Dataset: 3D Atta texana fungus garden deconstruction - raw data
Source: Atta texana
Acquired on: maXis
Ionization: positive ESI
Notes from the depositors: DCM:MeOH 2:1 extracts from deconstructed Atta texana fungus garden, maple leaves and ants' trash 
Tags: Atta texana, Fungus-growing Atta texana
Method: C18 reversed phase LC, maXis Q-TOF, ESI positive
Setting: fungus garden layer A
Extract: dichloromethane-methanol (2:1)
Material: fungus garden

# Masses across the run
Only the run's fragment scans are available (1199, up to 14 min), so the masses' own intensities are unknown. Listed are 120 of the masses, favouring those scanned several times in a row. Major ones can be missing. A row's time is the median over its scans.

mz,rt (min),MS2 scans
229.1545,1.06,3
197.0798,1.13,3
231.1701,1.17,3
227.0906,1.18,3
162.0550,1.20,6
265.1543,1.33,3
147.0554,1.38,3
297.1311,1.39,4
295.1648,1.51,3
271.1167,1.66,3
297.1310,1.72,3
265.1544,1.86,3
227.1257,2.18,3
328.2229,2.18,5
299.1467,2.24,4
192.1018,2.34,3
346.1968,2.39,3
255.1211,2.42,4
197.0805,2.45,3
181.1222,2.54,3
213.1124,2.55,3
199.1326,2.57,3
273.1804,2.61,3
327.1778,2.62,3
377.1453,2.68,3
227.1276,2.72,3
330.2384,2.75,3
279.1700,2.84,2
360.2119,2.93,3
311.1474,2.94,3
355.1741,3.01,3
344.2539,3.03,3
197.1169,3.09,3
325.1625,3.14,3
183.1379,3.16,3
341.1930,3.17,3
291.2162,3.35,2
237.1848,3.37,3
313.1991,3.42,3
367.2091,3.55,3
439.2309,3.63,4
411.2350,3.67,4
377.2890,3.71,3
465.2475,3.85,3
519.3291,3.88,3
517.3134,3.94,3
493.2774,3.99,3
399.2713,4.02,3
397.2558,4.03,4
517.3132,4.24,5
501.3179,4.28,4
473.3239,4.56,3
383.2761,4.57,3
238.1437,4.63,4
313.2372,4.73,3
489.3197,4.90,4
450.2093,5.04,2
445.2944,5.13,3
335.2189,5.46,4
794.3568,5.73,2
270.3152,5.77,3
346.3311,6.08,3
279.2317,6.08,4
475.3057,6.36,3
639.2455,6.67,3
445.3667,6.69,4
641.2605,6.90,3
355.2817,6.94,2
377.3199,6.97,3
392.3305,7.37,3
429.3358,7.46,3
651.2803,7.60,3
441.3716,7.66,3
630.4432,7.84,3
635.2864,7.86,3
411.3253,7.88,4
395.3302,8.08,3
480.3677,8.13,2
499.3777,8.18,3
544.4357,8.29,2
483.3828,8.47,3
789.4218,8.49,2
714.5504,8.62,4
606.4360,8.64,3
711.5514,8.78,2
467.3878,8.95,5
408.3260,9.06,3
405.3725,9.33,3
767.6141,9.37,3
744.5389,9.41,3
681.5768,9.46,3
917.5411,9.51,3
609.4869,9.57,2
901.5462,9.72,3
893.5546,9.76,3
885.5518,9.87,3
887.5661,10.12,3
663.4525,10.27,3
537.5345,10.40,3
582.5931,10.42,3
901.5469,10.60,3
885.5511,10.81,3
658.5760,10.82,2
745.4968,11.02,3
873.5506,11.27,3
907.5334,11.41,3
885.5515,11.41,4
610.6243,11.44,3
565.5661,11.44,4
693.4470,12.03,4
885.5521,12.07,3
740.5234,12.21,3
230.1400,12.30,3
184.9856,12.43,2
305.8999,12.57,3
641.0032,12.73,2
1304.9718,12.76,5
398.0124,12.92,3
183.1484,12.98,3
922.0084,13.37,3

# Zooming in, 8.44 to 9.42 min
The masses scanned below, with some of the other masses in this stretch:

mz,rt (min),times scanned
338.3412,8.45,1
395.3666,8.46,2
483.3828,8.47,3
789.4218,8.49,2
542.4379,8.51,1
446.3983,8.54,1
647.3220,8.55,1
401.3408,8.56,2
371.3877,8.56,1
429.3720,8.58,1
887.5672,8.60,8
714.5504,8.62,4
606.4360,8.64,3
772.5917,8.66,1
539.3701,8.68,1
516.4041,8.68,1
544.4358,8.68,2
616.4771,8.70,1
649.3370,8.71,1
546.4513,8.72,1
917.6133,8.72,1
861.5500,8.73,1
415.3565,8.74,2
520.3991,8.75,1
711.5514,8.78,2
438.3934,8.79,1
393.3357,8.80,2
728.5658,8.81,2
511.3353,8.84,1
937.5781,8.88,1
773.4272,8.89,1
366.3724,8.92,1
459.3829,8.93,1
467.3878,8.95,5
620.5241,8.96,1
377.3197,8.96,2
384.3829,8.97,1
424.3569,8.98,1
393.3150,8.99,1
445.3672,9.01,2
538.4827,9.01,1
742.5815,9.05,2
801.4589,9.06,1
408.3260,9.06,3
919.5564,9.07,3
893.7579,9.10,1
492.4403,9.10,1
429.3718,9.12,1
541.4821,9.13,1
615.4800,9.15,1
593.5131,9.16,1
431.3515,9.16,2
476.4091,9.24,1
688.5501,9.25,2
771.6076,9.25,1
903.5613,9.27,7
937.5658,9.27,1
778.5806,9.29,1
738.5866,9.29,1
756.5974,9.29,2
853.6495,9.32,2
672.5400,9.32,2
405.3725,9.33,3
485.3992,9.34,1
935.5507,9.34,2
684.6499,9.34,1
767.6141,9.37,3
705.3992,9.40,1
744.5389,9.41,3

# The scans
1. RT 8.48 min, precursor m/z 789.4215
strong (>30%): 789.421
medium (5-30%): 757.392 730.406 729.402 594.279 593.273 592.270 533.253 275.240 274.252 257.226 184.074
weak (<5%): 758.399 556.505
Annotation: Mass differences fit C2H4O2 to 729.402.

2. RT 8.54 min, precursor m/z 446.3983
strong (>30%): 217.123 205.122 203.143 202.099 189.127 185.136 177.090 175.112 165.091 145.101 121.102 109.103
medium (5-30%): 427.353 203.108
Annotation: Ion formula probably C29H52NO2+.

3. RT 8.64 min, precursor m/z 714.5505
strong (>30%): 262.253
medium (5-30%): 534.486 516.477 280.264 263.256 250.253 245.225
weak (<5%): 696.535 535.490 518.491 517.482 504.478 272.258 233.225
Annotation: A weak lead: HexCer 34:2;O3, C40H75NO9, [M+H]+.
Annotated peaks: 245.225: C18H29+; 250.253: C17H32N+; 262.253: C18H32N+; 272.258: C16H34NO2+; 280.264: C18H34NO+; 516.477: C34H62NO2+ loss of C6H14O7; 534.486: C34H64NO3+ loss of C6H12O6

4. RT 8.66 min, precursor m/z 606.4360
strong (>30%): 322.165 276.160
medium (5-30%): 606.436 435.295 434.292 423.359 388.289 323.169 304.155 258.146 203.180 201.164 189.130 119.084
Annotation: Ion formula probably C35H60NO7+. This scan alone may not settle the call.
Annotated peaks: 201.164: C15H21+; 203.180: C15H23+; 276.160: C16H22NO3+; 304.155: C17H22NO4+; 322.165: C17H24NO5+; 606.436: C35H60NO7+ precursor

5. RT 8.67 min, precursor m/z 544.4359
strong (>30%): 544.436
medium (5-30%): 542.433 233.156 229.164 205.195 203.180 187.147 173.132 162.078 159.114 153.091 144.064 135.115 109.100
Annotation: Ion formula probably C34H58NO4+.

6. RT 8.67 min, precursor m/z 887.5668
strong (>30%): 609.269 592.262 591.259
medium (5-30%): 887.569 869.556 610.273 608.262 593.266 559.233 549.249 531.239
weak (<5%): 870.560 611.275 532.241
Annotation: Ion formula probably C55H75N4O6+. Another ion of the same compound would help confirm this.
Annotated peaks: 531.239: C33H31N4O3+; 549.249: C33H33N4O4+; 559.233: C34H31N4O4+; 591.259: C35H35N4O5+; 608.262: C35H36N4O6+•; 609.269: C35H37N4O6+; 869.556: C55H73N4O5+ loss of H2O; 887.569: C55H75N4O6+ precursor

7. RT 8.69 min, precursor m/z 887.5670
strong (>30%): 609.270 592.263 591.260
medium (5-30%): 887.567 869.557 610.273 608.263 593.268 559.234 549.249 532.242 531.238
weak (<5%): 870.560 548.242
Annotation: Ion formula probably C55H75N4O6+. Another ion of the same compound would help confirm this.
Annotated peaks: 531.238: C33H31N4O3+; 548.242: C35H34NO5+; 549.249: C33H33N4O4+; 559.234: C34H31N4O4+; 591.260: C35H35N4O5+; 608.263: C35H36N4O6+•; 609.270: C35H37N4O6+; 869.557: C55H73N4O5+ loss of H2O; 887.567: C55H75N4O6+ precursor

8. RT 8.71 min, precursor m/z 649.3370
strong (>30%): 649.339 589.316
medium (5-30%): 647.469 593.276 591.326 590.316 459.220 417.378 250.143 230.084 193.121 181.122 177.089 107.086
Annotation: Ion formula probably C39H45N4O5+.
Annotated peaks: 107.086: C8H11+; 177.089: C9H11N3O+•; 181.122: C11H17O2+; 193.121: C12H17O2+; 230.084: C16H10N2+•; 250.143: C14H20NO3+; 589.316: C37H41N4O3+ loss of C2H4O2; 590.316: C38H42N2O4+•; 593.276: C35H37N4O5+ loss of C4H8; 649.339: C39H45N4O5+ precursor

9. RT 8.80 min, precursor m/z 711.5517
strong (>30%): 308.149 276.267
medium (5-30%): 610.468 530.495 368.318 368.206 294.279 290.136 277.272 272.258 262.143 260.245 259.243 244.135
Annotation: Tentative formulas, best first: C40H75N2O8+, score 0.29.

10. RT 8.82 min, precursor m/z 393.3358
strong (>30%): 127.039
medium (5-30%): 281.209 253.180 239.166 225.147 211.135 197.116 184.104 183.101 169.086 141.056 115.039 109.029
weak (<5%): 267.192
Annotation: Ion formula probably C25H45O3+. This scan alone may not settle the call.
Structure candidates for C25H44O3 [M+H]+, most likely first: CCC1C(O)C2C3CCC(C(C)CCO)C3(C)CCC2C2(C)CCC(O)CC12 (0.09); 3-(8-butylpentadecan-8-yloxy)benzene-1,2-diol, CCCCCCCC(CCCC)(CCCCCCC)Oc1cccc(O)c1O (0.04); 3-(6-pentyltetradecan-6-yloxy)benzene-1,2-diol, CCCCCCCCC(CCCCC)(CCCCC)Oc1cccc(O)c1O (0.04); 3-(7-hexyltridecan-7-yloxy)benzene-1,2-diol, CCCCCCC(CCCCCC)(CCCCCC)Oc1cccc(O)c1O (0.03); not listed (0.80)
Annotated peaks: 109.029: C6H5O2+; 115.039: C5H7O3+; 127.039: C6H7O3+; 169.086: C9H13O3+; 183.101: C10H15O3+; 197.116: C11H17O3+ loss of C14H28; 253.180: C15H25O3+ loss of C10H20

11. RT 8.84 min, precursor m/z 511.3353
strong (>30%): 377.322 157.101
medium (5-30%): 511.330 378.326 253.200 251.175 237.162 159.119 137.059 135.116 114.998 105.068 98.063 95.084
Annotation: Low-mass fragments fit 157.101 C12H13+, 135.116 C10H15+.

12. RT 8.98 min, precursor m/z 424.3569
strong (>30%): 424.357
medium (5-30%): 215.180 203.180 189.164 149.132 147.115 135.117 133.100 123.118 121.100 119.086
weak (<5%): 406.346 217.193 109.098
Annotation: Ion C29H46NO+, likely [M+H]+ of C29H45NO; structure open.

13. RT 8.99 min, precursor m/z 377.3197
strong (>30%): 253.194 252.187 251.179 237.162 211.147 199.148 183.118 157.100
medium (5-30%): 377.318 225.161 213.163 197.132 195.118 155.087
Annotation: Ion formula probably C28H41+.
Structure candidates, most likely first: CC(C)C(C)C=CC(C)C1CC=C2C3=C(CCC21C)C1(C)CCC(O)CC1=CC3 as [M+H-H2O]+ (0.08); CC(C)C(C)C=CC(C)C1CCC2C3=CC=C4C=CCCC4(C)C3=CCC21C as [M+H]+ (0.07); not listed (0.85)
Annotated peaks: 157.100: C12H13+; 183.118: C14H15+ loss of C14H26; 197.132: C15H17+ loss of C13H24; 199.148: C15H19+ loss of C13H22; 211.147: C16H19+ loss of C12H22; 213.163: C16H21+ loss of C12H20; 237.162: C18H21+ loss of C10H20; 251.179: C19H23+ loss of C9H18; 252.187: C19H24+•; 253.194: C19H25+ loss of C9H16; 377.318: C28H41+ precursor

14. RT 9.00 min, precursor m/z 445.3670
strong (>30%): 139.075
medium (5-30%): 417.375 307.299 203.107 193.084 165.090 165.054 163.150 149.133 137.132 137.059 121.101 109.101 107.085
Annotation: The ion is C29H49O3+.
Annotated peaks: 107.085: C8H11+; 109.101: C8H13+; 137.059: C8H9O2+; 137.132: C10H17+; 139.075: C8H11O2+; 149.133: C11H17+; 165.054: C9H9O3+; 203.107: C13H15O2+; 307.299: C21H39O+ loss of C8H10O2

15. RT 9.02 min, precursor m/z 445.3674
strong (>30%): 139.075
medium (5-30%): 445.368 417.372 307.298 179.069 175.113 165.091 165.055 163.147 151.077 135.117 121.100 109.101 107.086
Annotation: Ion formula probably C29H49O3+. This scan alone may not settle the call.
Structure candidates for C29H48O3 [M+H]+, most likely first: Messagenin, CC(=O)C1CCC2(CO)CCC3(C)C(CCC4C5(C)CCC(O)C(C)(C)C5CCC43C)C12 (0.10); C=C(C)C1CCC2(OO)CCC3(C)C(CCC4C5(C)CCC(O)C(C)(C)C5CCC43C)C12 (0.03); not listed (0.87)
Annotated peaks: 109.101: C8H13+; 135.117: C10H15+; 139.075: C8H11O2+; 165.055: C9H9O3+; 165.091: C10H13O2+; 307.298: C21H39O+ loss of C8H10O2; 417.372: C28H49O2+ loss of CO; 445.368: C29H49O3+ precursor

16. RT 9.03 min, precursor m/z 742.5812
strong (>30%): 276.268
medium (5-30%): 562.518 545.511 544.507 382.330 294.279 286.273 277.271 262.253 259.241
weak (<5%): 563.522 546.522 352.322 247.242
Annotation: [M+H]+ of HexCer 36:2;O3, C42H79NO9.
Annotated peaks: 259.241: C19H31+; 262.253: C18H32N+; 276.268: C19H34N+; 286.273: C17H36NO2+; 294.279: C19H36NO+; 352.322: C22H42NO2+; 382.330: C23H44NO3+; 544.507: C36H66NO2+ loss of C6H14O7; 546.522: C36H68NO2+ loss of C6H12O7; 562.518: C36H68NO3+ loss of C6H12O6

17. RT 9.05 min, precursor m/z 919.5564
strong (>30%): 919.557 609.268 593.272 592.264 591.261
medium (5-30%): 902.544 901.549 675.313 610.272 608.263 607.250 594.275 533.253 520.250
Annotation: Ion formula probably C55H75N4O8+.
Annotated peaks: 520.250: C34H34NO4+; 591.261: C35H35N4O5+; 592.264: C32H38N3O8+; 593.272: C32H39N3O8+•; 608.263: C37H38NO7+; 609.268: C35H37N4O6+; 901.549: C55H73N4O7+ loss of H2O; 919.557: C55H75N4O8+ precursor

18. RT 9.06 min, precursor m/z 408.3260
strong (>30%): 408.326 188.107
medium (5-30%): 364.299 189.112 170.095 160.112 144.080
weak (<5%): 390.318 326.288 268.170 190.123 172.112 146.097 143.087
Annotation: Ion formula probably C28H42NO+. This scan alone may not settle the call.
Annotated peaks: 144.080: C10H10N+; 146.097: C10H12N+; 160.112: C11H14N+; 170.095: C12H12N+; 172.112: C12H14N+; 188.107: C12H14NO+; 190.123: C12H16NO+; 268.170: C18H22NO+ loss of C10H20; 364.299: C26H38N+ loss of C2H4O; 408.326: C28H42NO+ precursor

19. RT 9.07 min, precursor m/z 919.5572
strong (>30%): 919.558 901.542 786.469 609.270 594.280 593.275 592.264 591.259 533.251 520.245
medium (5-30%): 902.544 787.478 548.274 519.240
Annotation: Ion C55H75N4O8+, likely [M+H]+ of C55H74N4O8; structure open.
Annotated peaks: 519.240: C32H31N4O3+; 520.245: C29H34N3O6+; 533.251: C32H37O7+; 548.274: C31H38N3O6+; 591.259: C35H35N4O5+; 592.264: C32H38N3O8+; 593.275: C35H37N4O5+; 609.270: C35H37N4O6+; 787.478: C49H63N4O5+ loss of C6H12O3; 901.542: C55H73N4O7+ loss of H2O; 919.558: C55H75N4O8+ precursor

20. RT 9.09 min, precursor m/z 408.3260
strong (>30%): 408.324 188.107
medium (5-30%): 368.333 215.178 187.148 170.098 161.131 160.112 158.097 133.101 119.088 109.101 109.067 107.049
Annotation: Ion formula probably C28H42NO+. This scan alone may not settle the call.

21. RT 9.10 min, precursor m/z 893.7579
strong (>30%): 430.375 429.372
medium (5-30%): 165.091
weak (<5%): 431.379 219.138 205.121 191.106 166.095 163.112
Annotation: The ion is C58H101O6+.
Annotated peaks: 163.112: C11H15O+; 165.091: C10H13O2+; 429.372: C29H49O2+

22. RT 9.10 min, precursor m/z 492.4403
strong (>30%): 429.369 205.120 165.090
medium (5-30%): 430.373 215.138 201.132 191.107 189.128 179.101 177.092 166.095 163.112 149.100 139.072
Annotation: Ion formula probably C31H58NO3+.

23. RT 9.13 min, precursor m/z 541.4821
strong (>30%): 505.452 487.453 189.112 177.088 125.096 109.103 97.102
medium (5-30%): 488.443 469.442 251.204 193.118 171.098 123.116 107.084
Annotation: Ion formula probably C33H65O5+. Some main peaks are unassigned, so the spectrum may be mixed.

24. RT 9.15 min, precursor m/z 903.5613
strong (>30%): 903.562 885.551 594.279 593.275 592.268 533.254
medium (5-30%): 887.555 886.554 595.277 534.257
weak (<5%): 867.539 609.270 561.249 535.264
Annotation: Ion formula probably C55H75N4O7+.
Annotated peaks: 592.268: C37H38NO6+; 593.275: C35H37N4O5+; 595.277: C36H39N2O6+; 885.551: C55H73N4O6+ loss of H2O; 903.562: C55H75N4O7+ precursor

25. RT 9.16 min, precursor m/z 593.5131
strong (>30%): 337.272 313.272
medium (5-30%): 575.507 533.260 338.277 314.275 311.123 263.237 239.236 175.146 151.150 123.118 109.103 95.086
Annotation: Ion C37H69O5+, likely [M+H]+ of C37H68O5; structure open. Class: Glycerolipids.
Annotated peaks: 95.086: C7H11+; 239.236: C16H31O+; 263.237: C18H31O+; 313.272: C19H37O3+; 337.272: C21H37O3+

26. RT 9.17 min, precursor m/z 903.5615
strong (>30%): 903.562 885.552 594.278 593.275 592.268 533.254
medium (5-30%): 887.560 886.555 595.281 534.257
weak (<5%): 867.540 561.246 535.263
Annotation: Ion formula probably C55H75N4O7+.
Annotated peaks: 592.268: C37H38NO6+; 593.275: C35H37N4O5+; 885.552: C55H73N4O6+ loss of H2O; 886.555: C55H74N4O6+•; 903.562: C55H75N4O7+ precursor

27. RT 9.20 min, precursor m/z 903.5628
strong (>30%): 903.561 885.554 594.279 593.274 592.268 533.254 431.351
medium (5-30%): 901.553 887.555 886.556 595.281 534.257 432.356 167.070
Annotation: Ion C55H75N4O7+, likely [M+H]+ of C55H74N4O7; structure open.
Annotated peaks: 167.070: C9H11O3+; 431.351: C28H47O3+; 592.268: C37H38NO6+; 593.274: C35H37N4O5+; 885.554: C55H73N4O6+ loss of H2O; 886.556: C55H74N4O6+•; 903.561: C55H75N4O7+ precursor

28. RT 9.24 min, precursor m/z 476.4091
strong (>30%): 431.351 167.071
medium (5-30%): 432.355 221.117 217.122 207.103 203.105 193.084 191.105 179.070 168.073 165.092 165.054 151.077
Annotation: Ion formula probably C30H54NO3+. This scan alone may not settle the call.
Annotated peaks: 165.054: C9H9O3+; 165.092: C10H13O2+; 167.071: C9H11O3+; 179.070: C10H11O3+; 217.122: C14H17O2+; 221.117: C13H17O3+; 431.351: C28H47O3+ loss of C2H7N

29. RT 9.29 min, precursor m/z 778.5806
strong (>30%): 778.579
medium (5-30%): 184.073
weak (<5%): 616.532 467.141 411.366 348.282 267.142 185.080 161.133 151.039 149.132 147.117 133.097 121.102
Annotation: Low-mass fragments fit 149.132 C11H17+, 147.117 C11H15+.

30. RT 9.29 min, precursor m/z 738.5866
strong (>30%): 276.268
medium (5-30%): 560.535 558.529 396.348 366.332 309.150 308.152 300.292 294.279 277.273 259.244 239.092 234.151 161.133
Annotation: Likely the lipid HexCer 37:3;O2 (C43H79NO8, [M+H]+). This scan alone may not settle the call.
Annotated peaks: 161.133: C12H17+; 239.092: C12H15O5+; 276.268: C19H34N+; 294.279: C19H36NO+; 309.150: C20H21O3+; 396.348: C24H46NO3+

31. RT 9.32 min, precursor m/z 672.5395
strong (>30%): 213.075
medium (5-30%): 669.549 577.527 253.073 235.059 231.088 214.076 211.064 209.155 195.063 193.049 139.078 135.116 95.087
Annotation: Low-mass fragments fit 135.116 C10H15+.

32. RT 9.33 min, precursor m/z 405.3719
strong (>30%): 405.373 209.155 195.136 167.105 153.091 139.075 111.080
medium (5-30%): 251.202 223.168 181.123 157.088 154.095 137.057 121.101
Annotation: Ion formula probably C27H49O2+. This scan alone may not settle the call.
Annotated peaks: 111.080: C7H11O+; 139.075: C8H11O2+; 153.091: C9H13O2+; 181.123: C11H17O2+; 223.168: C14H23O2+ loss of C13H26; 251.202: C16H27O2+ loss of C11H22

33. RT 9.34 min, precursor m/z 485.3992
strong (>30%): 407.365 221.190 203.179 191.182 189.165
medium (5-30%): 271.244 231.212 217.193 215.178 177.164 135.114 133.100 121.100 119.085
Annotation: Ion C32H53O3+, likely [M+H]+ of C32H52O3; structure open.

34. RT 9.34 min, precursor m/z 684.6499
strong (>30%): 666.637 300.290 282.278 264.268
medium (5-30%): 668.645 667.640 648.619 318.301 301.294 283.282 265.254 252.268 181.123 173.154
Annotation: A weak lead: Cer 42:0;O4, C42H85NO5, [M+H]+.
Annotated peaks: 173.154: C10H21O2+; 181.123: C11H17O2+; 252.268: C17H34N+; 264.268: C18H34N+; 282.278: C18H36NO+; 300.290: C18H38NO2+; 318.301: C18H40NO3+; 666.637: C42H84NO4+ loss of H2O

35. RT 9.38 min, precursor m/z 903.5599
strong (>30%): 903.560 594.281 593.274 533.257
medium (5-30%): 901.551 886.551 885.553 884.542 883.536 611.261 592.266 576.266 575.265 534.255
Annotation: Ion C55H75N4O7+, likely [M+H]+ of C55H74N4O7; structure open. Class: Tetrapyrroles and derivatives.
Annotated peaks: 533.257: C33H33N4O3+; 575.265: C35H35N4O4+; 592.266: C35H36N4O5+•; 593.274: C35H37N4O5+; 594.281: C35H38N4O5+•; 885.553: C55H73N4O6+ loss of H2O; 903.560: C55H75N4O7+ precursor

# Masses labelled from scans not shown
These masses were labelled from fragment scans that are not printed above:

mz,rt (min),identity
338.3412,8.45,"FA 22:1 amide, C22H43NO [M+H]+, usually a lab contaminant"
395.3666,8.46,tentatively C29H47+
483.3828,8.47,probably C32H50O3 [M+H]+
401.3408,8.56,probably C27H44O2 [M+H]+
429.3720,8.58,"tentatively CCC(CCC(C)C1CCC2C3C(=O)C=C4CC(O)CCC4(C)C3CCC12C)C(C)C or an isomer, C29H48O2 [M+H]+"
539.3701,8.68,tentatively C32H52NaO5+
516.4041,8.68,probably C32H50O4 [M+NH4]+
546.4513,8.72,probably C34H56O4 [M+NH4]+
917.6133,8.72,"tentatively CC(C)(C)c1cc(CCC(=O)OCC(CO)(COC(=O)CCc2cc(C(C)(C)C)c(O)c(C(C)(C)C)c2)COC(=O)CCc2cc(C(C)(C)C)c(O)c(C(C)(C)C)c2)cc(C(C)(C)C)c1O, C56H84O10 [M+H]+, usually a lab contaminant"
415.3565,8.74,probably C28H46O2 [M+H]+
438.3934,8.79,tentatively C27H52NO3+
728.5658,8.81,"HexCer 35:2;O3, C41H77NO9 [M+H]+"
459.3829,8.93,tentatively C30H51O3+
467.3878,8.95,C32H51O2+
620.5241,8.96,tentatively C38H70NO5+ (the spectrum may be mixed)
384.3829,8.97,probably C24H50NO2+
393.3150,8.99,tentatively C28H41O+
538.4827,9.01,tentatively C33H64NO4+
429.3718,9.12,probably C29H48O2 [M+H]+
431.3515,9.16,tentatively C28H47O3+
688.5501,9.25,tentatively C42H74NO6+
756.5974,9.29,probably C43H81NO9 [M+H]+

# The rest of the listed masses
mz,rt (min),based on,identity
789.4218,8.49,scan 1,unknown
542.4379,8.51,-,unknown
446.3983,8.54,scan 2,tentatively C29H52NO2+
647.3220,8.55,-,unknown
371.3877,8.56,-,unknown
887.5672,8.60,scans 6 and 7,tentatively C55H75N4O6+
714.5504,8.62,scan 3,"tentatively HexCer 34:2;O3, C40H75NO9 [M+H]+"
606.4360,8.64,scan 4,tentatively C35H60NO7+
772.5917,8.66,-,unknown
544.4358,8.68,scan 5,tentatively C34H58NO4+
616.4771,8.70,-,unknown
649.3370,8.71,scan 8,tentatively C39H45N4O5+
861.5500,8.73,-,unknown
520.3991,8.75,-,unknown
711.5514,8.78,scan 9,unknown
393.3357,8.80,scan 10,tentatively C25H45O3+
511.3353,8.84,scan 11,unknown
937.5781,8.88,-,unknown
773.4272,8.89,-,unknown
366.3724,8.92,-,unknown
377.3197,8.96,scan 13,tentatively C28H41+
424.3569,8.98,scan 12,probably C29H45NO [M+H]+
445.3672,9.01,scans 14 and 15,C29H49O3+
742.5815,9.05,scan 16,"HexCer 36:2;O3, C42H79NO9 [M+H]+"
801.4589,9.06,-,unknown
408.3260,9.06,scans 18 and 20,tentatively C28H42NO+
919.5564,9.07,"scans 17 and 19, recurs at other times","probably C55H74N4O8 [M+H]+ (perhaps background, or a peak's tail)"
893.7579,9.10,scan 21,C58H101O6+
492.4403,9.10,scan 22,tentatively C31H58NO3+
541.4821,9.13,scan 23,tentatively C33H65O5+ (the spectrum may be mixed)
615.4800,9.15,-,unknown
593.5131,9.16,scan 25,probably C37H68O5 [M+H]+
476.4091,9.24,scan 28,tentatively C30H54NO3+
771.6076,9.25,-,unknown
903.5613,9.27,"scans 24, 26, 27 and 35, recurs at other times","probably C55H74N4O7 [M+H]+ (perhaps background, or a peak's tail)"
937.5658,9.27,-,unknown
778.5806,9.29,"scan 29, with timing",probably [M+Na]+ of the molecule that gives 756.5974 (C43H81NO9)
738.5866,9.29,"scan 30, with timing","likely HexCer 37:3;O2, C43H79NO8 [M+H]+, though it may just be [M+H-H2O]+ of the molecule that gives 756.5974 (C43H81NO9)"
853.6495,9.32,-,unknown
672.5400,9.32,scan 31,unknown
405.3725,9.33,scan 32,tentatively C27H49O2+
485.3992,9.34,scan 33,probably C32H52O3 [M+H]+
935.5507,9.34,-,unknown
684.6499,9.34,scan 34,"tentatively Cer 42:0;O4, C42H85NO5 [M+H]+"
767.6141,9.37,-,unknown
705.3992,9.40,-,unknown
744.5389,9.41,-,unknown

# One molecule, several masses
- At 9.29 min, 2 masses probably come from one molecule, C43H81NO9: 756.5974 [M+H]+ and 778.5806 [M+Na]+.